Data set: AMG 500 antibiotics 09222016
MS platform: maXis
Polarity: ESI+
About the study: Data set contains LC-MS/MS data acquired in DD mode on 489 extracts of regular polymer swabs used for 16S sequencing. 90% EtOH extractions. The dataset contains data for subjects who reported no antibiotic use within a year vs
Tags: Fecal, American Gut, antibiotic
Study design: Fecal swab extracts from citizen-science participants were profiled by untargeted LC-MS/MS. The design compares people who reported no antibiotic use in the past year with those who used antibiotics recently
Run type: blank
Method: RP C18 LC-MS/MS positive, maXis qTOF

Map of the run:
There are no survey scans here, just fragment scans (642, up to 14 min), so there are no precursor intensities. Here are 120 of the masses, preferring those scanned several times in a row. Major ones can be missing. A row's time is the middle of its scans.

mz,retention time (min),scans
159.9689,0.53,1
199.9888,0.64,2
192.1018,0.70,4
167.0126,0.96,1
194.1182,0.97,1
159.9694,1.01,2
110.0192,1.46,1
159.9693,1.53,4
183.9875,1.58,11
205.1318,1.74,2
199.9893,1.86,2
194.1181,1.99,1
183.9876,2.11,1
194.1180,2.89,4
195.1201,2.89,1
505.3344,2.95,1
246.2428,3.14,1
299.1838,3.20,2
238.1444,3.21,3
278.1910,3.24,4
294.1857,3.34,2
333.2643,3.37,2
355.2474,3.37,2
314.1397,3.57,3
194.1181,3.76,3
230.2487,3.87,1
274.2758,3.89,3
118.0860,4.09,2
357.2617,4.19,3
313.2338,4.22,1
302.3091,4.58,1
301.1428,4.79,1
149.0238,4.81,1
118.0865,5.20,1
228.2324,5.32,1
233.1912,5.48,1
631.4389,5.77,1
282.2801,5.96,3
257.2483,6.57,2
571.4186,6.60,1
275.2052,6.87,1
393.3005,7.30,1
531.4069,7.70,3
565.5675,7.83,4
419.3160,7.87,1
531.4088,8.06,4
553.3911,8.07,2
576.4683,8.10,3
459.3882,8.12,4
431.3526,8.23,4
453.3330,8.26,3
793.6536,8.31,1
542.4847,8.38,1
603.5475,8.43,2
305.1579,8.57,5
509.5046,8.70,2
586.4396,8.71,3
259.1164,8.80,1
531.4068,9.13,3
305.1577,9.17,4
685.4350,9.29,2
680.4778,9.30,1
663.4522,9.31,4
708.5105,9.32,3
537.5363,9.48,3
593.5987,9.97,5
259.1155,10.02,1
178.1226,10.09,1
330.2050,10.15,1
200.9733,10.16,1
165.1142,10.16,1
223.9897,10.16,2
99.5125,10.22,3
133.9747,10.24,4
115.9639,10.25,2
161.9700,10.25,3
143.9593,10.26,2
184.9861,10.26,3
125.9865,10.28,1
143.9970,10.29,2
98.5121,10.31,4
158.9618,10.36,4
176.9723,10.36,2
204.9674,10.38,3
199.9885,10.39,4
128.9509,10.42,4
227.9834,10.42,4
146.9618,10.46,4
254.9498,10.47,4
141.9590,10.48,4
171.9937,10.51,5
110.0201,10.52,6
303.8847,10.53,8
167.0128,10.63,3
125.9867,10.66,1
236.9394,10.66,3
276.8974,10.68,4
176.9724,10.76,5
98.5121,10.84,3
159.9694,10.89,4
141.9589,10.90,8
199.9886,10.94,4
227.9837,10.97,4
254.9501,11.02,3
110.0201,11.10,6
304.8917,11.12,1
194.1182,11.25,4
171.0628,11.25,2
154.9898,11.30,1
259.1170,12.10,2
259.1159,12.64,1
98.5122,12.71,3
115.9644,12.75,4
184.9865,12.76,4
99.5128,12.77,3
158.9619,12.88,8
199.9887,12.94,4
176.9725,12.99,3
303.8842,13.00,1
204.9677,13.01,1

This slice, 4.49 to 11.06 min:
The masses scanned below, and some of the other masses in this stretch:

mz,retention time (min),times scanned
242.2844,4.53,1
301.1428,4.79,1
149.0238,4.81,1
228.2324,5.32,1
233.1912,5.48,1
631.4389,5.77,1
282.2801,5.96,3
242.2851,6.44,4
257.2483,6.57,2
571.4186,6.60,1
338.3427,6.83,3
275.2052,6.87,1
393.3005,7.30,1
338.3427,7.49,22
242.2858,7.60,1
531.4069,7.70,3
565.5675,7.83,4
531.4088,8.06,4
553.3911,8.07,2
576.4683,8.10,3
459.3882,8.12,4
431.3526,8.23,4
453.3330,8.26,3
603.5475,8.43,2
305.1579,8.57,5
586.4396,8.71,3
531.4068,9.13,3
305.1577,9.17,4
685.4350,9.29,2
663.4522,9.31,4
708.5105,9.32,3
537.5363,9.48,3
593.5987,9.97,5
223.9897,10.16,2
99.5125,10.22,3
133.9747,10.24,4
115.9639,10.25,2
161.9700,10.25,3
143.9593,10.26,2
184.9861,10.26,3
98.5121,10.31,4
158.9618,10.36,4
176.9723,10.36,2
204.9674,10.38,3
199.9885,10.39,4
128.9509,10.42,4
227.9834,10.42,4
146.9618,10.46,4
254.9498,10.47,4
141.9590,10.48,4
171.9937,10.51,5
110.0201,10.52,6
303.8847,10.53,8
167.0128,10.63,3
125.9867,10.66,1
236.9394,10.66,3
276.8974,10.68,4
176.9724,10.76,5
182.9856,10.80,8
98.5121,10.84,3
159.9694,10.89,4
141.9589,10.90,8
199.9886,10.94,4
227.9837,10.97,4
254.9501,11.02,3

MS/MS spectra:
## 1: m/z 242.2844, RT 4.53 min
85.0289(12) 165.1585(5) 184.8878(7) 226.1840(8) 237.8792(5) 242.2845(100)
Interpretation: The ion is C16H36N+.

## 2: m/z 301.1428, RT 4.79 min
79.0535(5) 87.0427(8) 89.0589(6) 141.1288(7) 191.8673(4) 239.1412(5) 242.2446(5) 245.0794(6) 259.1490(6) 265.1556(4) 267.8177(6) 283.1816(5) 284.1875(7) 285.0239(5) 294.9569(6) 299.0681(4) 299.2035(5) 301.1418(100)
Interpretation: Tentative composition C16H22NaO4+. This scan alone may not settle the call.

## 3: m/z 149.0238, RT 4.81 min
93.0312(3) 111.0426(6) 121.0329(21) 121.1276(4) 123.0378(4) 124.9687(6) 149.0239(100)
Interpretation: The ion is C8H5O3+. This scan alone may not settle the call.

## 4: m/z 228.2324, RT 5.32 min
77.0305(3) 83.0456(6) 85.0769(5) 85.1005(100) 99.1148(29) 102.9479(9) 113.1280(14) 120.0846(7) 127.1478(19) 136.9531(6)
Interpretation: The ion is C14H30NO+. This scan alone may not settle the call.
Peak formulas, by exact mass:
- 85.1005 = C6H13+
- 127.1478 = C9H19+

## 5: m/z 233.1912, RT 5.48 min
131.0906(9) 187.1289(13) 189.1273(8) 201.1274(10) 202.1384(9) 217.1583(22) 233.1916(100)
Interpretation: Tentative composition C16H25O+. This scan alone may not settle the call.

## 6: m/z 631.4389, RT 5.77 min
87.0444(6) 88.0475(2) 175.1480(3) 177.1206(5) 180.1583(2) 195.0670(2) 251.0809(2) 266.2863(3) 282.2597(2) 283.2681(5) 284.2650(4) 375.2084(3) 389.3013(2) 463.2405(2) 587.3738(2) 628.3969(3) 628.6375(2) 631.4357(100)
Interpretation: Tentative composition C32H64NaO10+. This ion alone may not settle the call.

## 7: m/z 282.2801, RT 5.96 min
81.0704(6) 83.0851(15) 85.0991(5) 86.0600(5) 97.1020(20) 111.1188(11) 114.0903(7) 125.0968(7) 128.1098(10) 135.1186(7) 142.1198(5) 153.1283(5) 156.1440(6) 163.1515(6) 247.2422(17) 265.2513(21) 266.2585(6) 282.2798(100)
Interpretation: A weak lead: FA 18:1 amide, C18H35NO, [M+H]+.
Peak formulas, by exact mass:
- 81.0704 = C6H9+
- 83.0851 = C6H11+
- 86.0600 = C4H8NO+
- 97.1020 = C7H13+
- 114.0903 = C6H12NO+
- 125.0968 = C8H13O+
- 153.1283 = C10H17O+
- 247.2422 = C18H31+ loss of H2O + NH3
- 265.2513 = C18H33O+ loss of NH3
- 282.2798 = C18H36NO+ precursor

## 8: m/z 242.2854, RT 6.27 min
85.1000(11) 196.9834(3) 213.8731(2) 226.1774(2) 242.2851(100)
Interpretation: Tentative composition C16H36N+. This scan alone may not settle the call.

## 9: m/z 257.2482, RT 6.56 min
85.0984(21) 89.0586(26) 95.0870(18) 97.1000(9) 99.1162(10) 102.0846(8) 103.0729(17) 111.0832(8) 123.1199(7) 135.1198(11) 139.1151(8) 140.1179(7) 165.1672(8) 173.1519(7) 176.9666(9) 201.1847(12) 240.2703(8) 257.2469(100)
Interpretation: Ion C16H33O2+, likely [M+H]+ of C16H32O2; structure open.

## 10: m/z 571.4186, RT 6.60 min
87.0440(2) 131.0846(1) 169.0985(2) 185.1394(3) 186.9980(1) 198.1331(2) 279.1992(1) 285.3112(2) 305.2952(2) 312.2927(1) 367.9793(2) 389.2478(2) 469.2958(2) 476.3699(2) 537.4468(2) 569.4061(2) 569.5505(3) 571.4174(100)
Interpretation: The ion is C30H60NaO8+. This ion alone may not settle the call.

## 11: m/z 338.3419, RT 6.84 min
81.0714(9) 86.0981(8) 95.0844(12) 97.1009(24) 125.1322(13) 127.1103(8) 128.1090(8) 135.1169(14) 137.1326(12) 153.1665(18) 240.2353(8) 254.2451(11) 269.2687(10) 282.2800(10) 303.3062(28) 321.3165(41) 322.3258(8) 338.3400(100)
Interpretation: A weak lead: FA 22:1 amide, C22H43NO, [M+H]+.

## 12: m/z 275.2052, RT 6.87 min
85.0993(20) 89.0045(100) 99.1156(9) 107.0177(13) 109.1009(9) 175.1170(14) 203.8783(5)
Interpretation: Candidate ion formulas, none certain: C15H31O2S+ 0.17.

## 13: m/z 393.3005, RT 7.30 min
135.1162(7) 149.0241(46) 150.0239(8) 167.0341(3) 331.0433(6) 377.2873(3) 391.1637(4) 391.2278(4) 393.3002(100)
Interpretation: Ion C22H42NaO4+, likely [M+Na]+ of C22H42O4; structure open.

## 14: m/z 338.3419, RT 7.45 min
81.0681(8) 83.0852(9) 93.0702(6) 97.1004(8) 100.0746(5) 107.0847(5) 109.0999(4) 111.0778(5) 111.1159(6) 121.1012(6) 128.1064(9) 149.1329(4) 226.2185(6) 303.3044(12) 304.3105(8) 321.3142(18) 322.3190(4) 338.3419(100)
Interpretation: Ion C22H44NO+, likely [M+H]+ of C22H43NO; structure open. Class: Fatty Acyls.
Peak formulas, by exact mass:
- 83.0852 = C6H11+
- 93.0702 = C7H9+
- 97.1004 = C7H13+
- 100.0746 = C5H10NO+
- 107.0847 = C8H11+
- 111.1159 = C8H15+
- 121.1012 = C9H13+
- 128.1064 = C7H14NO+
- 149.1329 = C11H17+
- 303.3044 = C22H39+ loss of H2O + NH3
- 321.3142 = C22H41O+ loss of NH3
- 338.3419 = C22H44NO+ precursor

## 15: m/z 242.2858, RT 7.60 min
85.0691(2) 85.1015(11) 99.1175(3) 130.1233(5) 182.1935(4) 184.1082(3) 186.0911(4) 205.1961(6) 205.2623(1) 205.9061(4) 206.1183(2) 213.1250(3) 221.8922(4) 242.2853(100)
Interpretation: Tentative composition C16H36N+. This scan alone may not settle the call.

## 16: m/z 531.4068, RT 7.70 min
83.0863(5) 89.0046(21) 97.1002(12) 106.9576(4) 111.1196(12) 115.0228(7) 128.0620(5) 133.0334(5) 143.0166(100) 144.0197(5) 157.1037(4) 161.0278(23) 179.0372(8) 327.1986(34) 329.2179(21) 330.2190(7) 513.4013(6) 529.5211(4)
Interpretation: Tentative composition C30H59O5S+.
Possible structures for C30H58O5S [M+H]+ (probability):
- CCCCCCCCCCCCOC(=O)CCSCCC(=O)OCCCCCCC(O)CCCCC, p=0.23
- none of these, p=0.77
Peak formulas, by exact mass:
- 83.0863 = C6H11+
- 89.0046 = C3H5OS+
- 97.1002 = C7H13+
- 143.0166 = C6H7O2S+
- 157.1037 = C9H17S+
- 179.0372 = C6H11O4S+

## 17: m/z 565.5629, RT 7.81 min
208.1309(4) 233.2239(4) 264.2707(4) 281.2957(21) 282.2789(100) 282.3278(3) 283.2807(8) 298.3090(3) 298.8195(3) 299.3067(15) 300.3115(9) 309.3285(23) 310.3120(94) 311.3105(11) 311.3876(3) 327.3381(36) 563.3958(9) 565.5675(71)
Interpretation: [M+H]+ of C36H72N2O2; probably N-[2-(hexadecanoylamino)ethyl]octadecanamide, CCCCCCCCCCCCCCCCCC(=O)NCCNC(=O)CCCCCCCCCCCCCCC or a near isomer.
Peak formulas, by exact mass:
- 281.2957 = C18H37N2+
- 282.2789 = C18H36NO+
- 299.3067 = C18H39N2O+
- 310.3120 = C20H40NO+
- 327.3381 = C20H43N2O+
- 565.5675 = C36H73N2O2+ precursor

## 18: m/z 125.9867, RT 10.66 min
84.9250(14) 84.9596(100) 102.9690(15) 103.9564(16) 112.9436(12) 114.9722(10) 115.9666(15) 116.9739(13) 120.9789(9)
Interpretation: Reads as inorganic or metal-containing ion.

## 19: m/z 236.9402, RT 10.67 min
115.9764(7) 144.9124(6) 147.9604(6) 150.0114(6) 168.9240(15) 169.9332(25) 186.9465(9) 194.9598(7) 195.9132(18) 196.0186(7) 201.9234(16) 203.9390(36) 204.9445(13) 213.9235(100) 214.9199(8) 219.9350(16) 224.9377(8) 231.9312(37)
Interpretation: Reads as inorganic or metal-containing ion.

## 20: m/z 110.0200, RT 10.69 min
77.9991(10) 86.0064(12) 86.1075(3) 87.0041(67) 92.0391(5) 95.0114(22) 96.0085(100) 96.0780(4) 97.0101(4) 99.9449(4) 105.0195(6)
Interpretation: Reads as inorganic or metal-containing ion. This scan alone may not settle the call.

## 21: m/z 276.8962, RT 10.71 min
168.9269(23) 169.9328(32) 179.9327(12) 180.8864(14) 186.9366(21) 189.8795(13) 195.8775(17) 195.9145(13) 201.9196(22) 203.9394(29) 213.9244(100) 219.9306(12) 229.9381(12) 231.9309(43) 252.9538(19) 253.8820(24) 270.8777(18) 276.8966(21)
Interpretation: Reads as inorganic or metal-containing ion. This scan alone may not settle the call.

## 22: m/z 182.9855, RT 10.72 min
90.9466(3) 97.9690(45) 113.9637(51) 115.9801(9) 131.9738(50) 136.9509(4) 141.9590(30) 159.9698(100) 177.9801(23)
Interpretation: Reads as inorganic or metal-containing ion.

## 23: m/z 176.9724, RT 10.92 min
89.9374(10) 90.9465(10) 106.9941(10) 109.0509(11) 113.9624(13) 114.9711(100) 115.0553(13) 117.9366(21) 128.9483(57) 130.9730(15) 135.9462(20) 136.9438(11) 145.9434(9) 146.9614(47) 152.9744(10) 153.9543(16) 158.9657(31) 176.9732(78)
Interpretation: Reads as inorganic or metal-containing ion.

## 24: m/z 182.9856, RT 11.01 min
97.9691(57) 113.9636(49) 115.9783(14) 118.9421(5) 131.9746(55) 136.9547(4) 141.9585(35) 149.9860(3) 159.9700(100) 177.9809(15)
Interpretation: Reads as inorganic or metal-containing ion.

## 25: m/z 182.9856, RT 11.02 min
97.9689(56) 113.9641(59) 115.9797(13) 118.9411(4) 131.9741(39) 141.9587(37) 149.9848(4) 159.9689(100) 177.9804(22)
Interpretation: Reads as inorganic or metal-containing ion.

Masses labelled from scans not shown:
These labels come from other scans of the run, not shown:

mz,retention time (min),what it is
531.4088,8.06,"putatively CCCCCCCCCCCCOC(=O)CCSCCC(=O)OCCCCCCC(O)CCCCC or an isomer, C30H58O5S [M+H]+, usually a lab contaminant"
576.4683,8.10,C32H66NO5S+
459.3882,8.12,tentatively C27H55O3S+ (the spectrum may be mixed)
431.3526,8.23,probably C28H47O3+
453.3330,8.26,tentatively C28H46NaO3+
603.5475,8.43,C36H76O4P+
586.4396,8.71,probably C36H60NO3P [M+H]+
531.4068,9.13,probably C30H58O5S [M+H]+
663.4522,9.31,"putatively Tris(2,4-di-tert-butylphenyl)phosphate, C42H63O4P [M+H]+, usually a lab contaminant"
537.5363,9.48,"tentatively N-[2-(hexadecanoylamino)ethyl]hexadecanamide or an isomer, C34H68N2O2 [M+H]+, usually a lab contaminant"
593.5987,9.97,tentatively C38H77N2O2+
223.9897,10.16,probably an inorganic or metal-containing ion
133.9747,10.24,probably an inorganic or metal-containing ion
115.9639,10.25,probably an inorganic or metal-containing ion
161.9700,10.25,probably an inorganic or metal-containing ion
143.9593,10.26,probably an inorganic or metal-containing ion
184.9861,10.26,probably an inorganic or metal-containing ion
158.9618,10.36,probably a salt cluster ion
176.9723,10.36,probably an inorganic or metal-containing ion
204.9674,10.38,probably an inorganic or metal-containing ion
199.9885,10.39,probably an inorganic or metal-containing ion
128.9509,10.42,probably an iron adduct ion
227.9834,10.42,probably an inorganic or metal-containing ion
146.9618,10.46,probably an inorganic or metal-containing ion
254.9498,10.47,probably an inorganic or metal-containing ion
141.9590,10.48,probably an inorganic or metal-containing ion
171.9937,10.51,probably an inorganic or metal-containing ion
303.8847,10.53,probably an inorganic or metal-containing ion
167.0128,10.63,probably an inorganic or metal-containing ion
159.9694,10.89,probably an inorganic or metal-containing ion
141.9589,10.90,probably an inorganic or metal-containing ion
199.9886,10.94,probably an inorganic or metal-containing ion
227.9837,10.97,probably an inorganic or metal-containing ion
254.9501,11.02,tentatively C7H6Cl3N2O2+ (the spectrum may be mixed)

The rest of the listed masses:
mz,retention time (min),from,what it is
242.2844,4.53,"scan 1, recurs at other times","probably C16H36N+ (perhaps background, or a peak's tail)"
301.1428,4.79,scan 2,tentatively C16H22NaO4+
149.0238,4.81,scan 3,probably C8H5O3+
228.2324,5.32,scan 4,probably C14H30NO+
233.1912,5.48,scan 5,tentatively C16H25O+
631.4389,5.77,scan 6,tentatively C32H64NaO10+
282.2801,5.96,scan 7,"tentatively FA 18:1 amide, C18H35NO [M+H]+, usually a lab contaminant"
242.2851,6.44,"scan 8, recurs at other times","tentatively C16H36N+ (perhaps background, or a peak's tail)"
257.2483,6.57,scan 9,probably C16H32O2 [M+H]+
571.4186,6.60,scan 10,probably C30H60NaO8+
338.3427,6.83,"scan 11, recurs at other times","tentatively FA 22:1 amide, C22H43NO [M+H]+, usually a lab contaminant (perhaps background, or a peak's tail)"
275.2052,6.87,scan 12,unknown
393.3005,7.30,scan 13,probably C22H42O4 [M+Na]+
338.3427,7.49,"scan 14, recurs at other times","probably C22H43NO [M+H]+ (perhaps background, or a peak's tail)"
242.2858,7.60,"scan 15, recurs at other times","tentatively C16H36N+ (perhaps background, or a peak's tail)"
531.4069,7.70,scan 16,tentatively C30H59O5S+
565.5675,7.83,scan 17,"likely N-[2-(hexadecanoylamino)ethyl]octadecanamide or an isomer, C36H72N2O2 [M+H]+, usually a lab contaminant"
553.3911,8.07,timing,"probably [M+Na]+ of the molecule that gives 531.4088 (putatively CCCCCCCCCCCCOC(=O)CCSCCC(=O)OCCCCCCC(O)CCCCC or an isomer), usually a lab contaminant"
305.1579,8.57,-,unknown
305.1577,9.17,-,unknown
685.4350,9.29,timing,"probably [M+Na]+ of the molecule that gives 663.4522 (putatively Tris(2,4-di-tert-butylphenyl)phosphate), usually a lab contaminant"
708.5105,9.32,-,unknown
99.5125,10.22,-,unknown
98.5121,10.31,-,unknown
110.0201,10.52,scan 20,probably an inorganic or metal-containing ion
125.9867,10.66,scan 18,probably an inorganic or metal-containing ion
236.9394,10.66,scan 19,probably an inorganic or metal-containing ion
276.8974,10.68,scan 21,probably an inorganic or metal-containing ion
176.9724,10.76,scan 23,probably an inorganic or metal-containing ion
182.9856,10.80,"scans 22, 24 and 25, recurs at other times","probably an inorganic or metal-containing ion (perhaps background, or a peak's tail)"
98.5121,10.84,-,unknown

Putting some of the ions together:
- At 8.06 min, 2 masses probably come from one molecule, putatively CCCCCCCCCCCCOC(=O)CCSCCC(=O)OCCCCCCC(O)CCCCC or an isomer (C30H58O5S), usually a lab contaminant: 531.4088 [M+H]+ and 553.3911 [M+Na]+.
- At 9.31 min, 2 masses probably come from one molecule, putatively Tris(2,4-di-tert-butylphenyl)phosphate (C42H63O4P), usually a lab contaminant: 663.4522 [M+H]+ and 685.4350 [M+Na]+.